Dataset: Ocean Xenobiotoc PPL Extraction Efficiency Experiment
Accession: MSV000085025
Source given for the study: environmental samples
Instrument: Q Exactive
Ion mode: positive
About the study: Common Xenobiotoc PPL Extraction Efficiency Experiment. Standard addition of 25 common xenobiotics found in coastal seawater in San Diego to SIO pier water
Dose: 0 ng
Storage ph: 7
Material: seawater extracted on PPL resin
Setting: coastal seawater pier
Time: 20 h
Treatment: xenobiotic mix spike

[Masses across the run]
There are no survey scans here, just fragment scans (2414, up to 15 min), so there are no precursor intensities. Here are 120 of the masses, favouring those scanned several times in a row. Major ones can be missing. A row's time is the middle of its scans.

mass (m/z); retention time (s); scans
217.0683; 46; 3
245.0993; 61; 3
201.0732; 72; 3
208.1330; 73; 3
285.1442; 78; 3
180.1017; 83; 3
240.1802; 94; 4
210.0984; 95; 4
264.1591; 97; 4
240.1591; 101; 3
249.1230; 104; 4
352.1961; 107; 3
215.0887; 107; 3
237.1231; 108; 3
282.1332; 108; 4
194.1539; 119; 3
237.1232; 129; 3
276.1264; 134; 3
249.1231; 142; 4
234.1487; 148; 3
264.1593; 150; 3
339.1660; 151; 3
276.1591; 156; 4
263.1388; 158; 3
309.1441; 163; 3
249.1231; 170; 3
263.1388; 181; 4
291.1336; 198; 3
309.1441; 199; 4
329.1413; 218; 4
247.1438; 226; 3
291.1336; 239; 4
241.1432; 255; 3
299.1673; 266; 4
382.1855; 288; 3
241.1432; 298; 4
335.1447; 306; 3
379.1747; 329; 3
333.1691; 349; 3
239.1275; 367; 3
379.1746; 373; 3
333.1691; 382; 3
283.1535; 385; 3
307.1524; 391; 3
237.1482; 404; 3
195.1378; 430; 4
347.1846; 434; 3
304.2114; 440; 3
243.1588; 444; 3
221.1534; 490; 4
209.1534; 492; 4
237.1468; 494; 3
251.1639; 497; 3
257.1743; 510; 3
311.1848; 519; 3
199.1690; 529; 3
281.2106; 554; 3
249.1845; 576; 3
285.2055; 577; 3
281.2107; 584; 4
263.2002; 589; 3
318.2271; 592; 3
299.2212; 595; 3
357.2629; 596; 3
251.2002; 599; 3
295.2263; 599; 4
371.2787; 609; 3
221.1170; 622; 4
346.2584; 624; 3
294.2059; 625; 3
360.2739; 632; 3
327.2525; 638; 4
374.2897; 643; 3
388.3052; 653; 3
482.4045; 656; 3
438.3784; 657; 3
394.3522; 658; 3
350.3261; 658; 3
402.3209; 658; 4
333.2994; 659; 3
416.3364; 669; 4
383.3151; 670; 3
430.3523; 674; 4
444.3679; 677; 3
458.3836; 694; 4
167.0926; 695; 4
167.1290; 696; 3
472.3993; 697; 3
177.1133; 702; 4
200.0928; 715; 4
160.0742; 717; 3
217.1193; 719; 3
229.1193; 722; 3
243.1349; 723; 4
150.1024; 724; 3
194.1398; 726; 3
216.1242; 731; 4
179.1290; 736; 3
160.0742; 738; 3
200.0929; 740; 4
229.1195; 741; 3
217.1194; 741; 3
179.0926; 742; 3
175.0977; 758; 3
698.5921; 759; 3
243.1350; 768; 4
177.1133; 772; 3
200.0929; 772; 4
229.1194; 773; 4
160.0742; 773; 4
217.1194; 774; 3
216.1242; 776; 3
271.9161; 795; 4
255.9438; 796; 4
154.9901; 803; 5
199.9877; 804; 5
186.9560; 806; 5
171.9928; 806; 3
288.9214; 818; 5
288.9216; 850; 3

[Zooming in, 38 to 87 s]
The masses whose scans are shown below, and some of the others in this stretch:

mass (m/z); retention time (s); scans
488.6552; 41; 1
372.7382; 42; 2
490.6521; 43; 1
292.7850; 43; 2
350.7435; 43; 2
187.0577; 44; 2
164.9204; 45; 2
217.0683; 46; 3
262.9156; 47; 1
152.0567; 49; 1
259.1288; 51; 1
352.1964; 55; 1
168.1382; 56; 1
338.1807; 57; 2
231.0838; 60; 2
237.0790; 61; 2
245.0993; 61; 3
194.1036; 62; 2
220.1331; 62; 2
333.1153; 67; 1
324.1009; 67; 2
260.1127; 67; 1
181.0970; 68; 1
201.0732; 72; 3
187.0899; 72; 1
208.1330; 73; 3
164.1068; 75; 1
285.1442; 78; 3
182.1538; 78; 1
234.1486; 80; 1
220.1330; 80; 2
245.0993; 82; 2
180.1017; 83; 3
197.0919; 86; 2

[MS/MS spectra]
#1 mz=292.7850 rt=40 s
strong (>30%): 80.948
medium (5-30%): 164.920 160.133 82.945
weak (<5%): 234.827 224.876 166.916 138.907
Reads as inorganic or metal-containing ion. Confidence 0.80.

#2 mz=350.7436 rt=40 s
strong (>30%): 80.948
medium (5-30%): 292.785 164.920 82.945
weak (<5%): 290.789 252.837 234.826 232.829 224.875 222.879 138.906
Reads as inorganic or metal-containing ion. Confidence 0.80.

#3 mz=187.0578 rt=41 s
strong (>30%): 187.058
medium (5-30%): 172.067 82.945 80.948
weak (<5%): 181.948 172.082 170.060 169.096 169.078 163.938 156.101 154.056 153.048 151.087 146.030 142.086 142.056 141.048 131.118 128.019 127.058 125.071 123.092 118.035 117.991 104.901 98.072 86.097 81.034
Ion formula probably C6H12NaO5+. A better scan would help confirm this.

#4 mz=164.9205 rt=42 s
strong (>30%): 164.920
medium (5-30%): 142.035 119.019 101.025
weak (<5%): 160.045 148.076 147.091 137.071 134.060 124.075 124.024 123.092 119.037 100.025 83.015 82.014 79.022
Unassigned.

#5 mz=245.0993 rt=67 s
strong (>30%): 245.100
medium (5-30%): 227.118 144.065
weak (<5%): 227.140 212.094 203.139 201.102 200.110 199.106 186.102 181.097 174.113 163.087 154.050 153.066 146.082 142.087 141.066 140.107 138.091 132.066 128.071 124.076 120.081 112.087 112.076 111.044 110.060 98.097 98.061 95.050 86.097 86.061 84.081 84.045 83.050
Fragments with one fitting formula: 163.087 C9H11N2O+, 153.066 C7H9N2O2+, 140.107 C8H14NO+, 138.091 C8H12NO+, 128.071 C6H10NO2+, 120.081 C8H10N+, 112.087 C5H10N3+, 112.076 C6H10NO+, 110.060 C6H8NO+, 95.050 C6H7O+, 83.050 C5H7O+.

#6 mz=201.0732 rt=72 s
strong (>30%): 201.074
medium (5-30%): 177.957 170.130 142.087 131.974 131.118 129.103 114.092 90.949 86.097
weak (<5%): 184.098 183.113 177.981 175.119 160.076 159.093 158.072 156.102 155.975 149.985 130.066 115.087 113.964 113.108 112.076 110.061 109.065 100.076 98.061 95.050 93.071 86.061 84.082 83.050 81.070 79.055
Unknown.

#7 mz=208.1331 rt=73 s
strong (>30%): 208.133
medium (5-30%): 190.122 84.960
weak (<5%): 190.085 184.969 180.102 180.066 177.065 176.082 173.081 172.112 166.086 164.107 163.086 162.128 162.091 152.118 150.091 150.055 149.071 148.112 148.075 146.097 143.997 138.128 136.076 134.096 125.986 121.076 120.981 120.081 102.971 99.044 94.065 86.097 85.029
Ion formula probably C12H18NO2+. This spectrum alone may not be enough to confirm it.

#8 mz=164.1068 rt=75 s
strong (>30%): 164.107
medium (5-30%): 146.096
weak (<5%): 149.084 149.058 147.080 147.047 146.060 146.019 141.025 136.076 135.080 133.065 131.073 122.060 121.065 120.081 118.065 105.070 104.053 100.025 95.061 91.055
Ion C10H14NO+, likely [M+H]+ of C10H13NO; structure open. Confidence 0.77.
Possible structures for C10H13NO [M+H]+ (probability): Methcathinone, CNC(C)C(=O)c1ccccc1, p=0.18; something else, p=0.82
Fragment ions: 164.107 C10H14NO+ precursor; 149.084 C9H11NO+•; 147.080 C10H11O+ loss of NH3; 146.096 C10H12N+ loss of H2O; 136.076 C8H10NO+ loss of C2H4; 135.080 C9H11O+ loss of CH3N; 133.065 C9H9O+ loss of CH5N; 131.073 C9H9N+•; 122.060 C7H8NO+ loss of C3H6; 121.065 C8H9O+ loss of C2H5N; 120.081 C8H10N+ loss of C2H4O; 118.065 C8H8N+ loss of C2H6O; 105.070 C8H9+ loss of C2H5NO; 91.055 C7H7+ loss of C3H7NO

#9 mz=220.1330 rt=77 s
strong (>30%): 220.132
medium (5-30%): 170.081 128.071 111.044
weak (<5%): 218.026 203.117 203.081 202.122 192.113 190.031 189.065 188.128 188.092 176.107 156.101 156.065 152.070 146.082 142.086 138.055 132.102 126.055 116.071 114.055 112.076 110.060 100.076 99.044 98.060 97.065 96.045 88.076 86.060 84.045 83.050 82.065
Ion C13H18NO2+, likely [M+H]+ of C13H17NO2; structure open. Confidence 0.77.
Fragment ions: 220.132 C13H18NO2+ precursor; 202.122 C13H16NO+ loss of H2O; 176.107 C11H14NO+ loss of C2H4O; 152.070 C8H10NO2+ loss of C5H8; 142.086 C7H12NO2+ loss of C6H6; 138.055 C7H8NO2+ loss of C6H10; 132.102 C6H14NO2+ loss of C7H4; 128.071 C6H10NO2+ loss of C7H8; 126.055 C6H8NO2+ loss of C7H10; 116.071 C5H10NO2+; 114.055 C5H8NO2+; 112.076 C6H10NO+; 111.044 C6H7O2+; 110.060 C6H8NO+; 100.076 C5H10NO+; 99.044 C5H7O2+; 98.060 C5H8NO+; 97.065 C6H9O+; 96.045 C5H6NO+; 88.076 C4H10NO+; 86.060 C4H8NO+; 84.045 C4H6NO+; 83.050 C5H7O+; 82.065 C5H8N+

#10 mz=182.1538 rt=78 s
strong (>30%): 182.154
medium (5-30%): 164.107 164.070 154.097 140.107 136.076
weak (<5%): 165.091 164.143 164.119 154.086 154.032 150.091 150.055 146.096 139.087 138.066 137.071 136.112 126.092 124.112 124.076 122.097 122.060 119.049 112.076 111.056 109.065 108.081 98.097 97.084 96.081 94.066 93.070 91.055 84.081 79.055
Ion formula probably C11H20NO+.

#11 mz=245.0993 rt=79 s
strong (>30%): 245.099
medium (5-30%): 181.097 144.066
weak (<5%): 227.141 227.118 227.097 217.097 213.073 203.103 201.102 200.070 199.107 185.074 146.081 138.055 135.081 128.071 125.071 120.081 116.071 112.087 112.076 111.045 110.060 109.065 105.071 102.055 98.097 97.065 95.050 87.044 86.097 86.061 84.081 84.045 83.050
Fragments with one fitting formula: 138.055 C7H8NO2+, 128.071 C6H10NO2+, 125.071 C6H9N2O+, 120.081 C8H10N+, 116.071 C5H10NO2+, 112.087 C5H10N3+, 110.060 C6H8NO+, 109.065 C7H9O+, 98.097 C6H12N+, 83.050 C5H7O+.

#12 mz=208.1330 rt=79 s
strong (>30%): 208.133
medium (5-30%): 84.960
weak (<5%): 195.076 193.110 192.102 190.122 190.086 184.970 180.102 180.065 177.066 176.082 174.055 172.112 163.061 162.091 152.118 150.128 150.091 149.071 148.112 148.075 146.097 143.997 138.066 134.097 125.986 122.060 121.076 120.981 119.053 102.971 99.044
Ion formula probably C12H18NO2+. This spectrum alone may not be enough to confirm it.

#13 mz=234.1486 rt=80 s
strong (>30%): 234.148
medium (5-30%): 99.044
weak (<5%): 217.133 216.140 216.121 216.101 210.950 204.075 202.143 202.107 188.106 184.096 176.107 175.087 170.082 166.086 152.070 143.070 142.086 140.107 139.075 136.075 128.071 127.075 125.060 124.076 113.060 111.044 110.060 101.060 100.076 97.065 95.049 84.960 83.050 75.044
Ion formula C14H20NO2+; adduct and structure open. A better scan would help confirm this. Confidence 0.92.
Fragment ions: 234.148 C14H20NO2+ precursor; 216.140 C14H18NO+ loss of H2O; 176.107 C11H14NO+ loss of C3H6O; 166.086 C9H12NO2+ loss of C5H8; 152.070 C8H10NO2+ loss of C6H10; 142.086 C7H12NO2+ loss of C7H8; 140.107 C8H14NO+ loss of C6H6O; 139.075 C8H11O2+ loss of C6H9N; 136.075 C8H10NO+ loss of C6H10O; 128.071 C6H10NO2+; 127.075 C7H11O2+; 125.060 C7H9O2+; 124.076 C7H10NO+; 113.060 C6H9O2+; 111.044 C6H7O2+; 110.060 C6H8NO+; 101.060 C5H9O2+; 100.076 C5H10NO+; 99.044 C5H7O2+; 97.065 C6H9O+; 95.049 C6H7O+; 83.050 C5H7O+; 75.044 C3H7O2+

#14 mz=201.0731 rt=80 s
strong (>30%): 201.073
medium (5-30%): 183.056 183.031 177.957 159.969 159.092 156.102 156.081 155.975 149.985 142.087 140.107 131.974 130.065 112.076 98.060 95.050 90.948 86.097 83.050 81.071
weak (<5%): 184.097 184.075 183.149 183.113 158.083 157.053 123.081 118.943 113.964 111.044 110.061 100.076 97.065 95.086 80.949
Fragments with one fitting formula: 98.060 C5H8NO+.

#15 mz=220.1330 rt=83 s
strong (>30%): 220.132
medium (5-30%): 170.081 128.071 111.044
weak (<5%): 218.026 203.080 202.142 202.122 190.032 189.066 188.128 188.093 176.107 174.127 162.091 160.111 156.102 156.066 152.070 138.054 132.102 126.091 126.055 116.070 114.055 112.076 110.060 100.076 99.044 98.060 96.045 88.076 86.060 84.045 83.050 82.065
Ion C13H18NO2+, likely [M+H]+ of C13H17NO2; structure open. Confidence 0.78.
Fragment ions: 220.132 C13H18NO2+ precursor; 176.107 C11H14NO+ loss of C2H4O; 174.127 C12H16N+ loss of CH2O2; 156.102 C8H14NO2+ loss of C5H4; 152.070 C8H10NO2+ loss of C5H8; 138.054 C7H8NO2+ loss of C6H10; 132.102 C6H14NO2+ loss of C7H4; 128.071 C6H10NO2+ loss of C7H8; 126.091 C7H12NO+ loss of C6H6O; 126.055 C6H8NO2+ loss of C7H10; 116.070 C5H10NO2+; 114.055 C5H8NO2+; 112.076 C6H10NO+; 111.044 C6H7O2+; 110.060 C6H8NO+; 100.076 C5H10NO+; 99.044 C5H7O2+; 98.060 C5H8NO+; 96.045 C5H6NO+; 88.076 C4H10NO+; 86.060 C4H8NO+; 84.045 C4H6NO+; 83.050 C5H7O+; 82.065 C5H8N+

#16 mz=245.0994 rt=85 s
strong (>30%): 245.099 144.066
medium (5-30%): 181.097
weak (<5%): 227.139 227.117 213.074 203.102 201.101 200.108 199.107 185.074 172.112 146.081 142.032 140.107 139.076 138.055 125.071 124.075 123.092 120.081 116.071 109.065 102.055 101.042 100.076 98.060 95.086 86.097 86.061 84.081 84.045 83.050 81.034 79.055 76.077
Ion formula probably C9H18NaO6+. This spectrum alone may not be enough to confirm it.

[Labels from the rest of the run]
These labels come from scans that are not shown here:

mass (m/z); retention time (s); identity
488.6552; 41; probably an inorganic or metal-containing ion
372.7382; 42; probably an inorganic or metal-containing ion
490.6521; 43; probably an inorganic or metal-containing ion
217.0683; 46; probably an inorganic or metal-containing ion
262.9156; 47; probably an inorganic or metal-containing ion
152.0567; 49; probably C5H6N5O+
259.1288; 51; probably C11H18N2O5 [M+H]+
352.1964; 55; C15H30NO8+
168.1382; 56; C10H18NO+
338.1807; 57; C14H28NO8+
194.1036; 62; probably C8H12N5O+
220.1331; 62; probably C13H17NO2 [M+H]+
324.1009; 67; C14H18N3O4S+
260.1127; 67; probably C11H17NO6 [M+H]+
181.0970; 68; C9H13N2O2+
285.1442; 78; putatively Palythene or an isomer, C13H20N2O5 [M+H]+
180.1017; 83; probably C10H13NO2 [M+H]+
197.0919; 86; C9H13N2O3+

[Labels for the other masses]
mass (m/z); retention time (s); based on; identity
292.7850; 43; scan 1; probably an inorganic or metal-containing ion
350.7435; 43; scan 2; probably an inorganic or metal-containing ion
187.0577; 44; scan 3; tentatively C6H12NaO5+
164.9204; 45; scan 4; unknown
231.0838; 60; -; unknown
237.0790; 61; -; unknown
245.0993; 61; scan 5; unknown
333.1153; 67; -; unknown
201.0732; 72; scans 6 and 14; unknown
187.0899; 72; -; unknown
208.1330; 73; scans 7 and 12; tentatively C12H18NO2+
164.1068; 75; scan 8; probably C10H13NO [M+H]+
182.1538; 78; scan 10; tentatively C11H20NO+
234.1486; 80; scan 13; probably C14H20NO2+
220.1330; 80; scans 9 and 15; probably C13H17NO2 [M+H]+
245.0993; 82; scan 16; tentatively C9H18NaO6+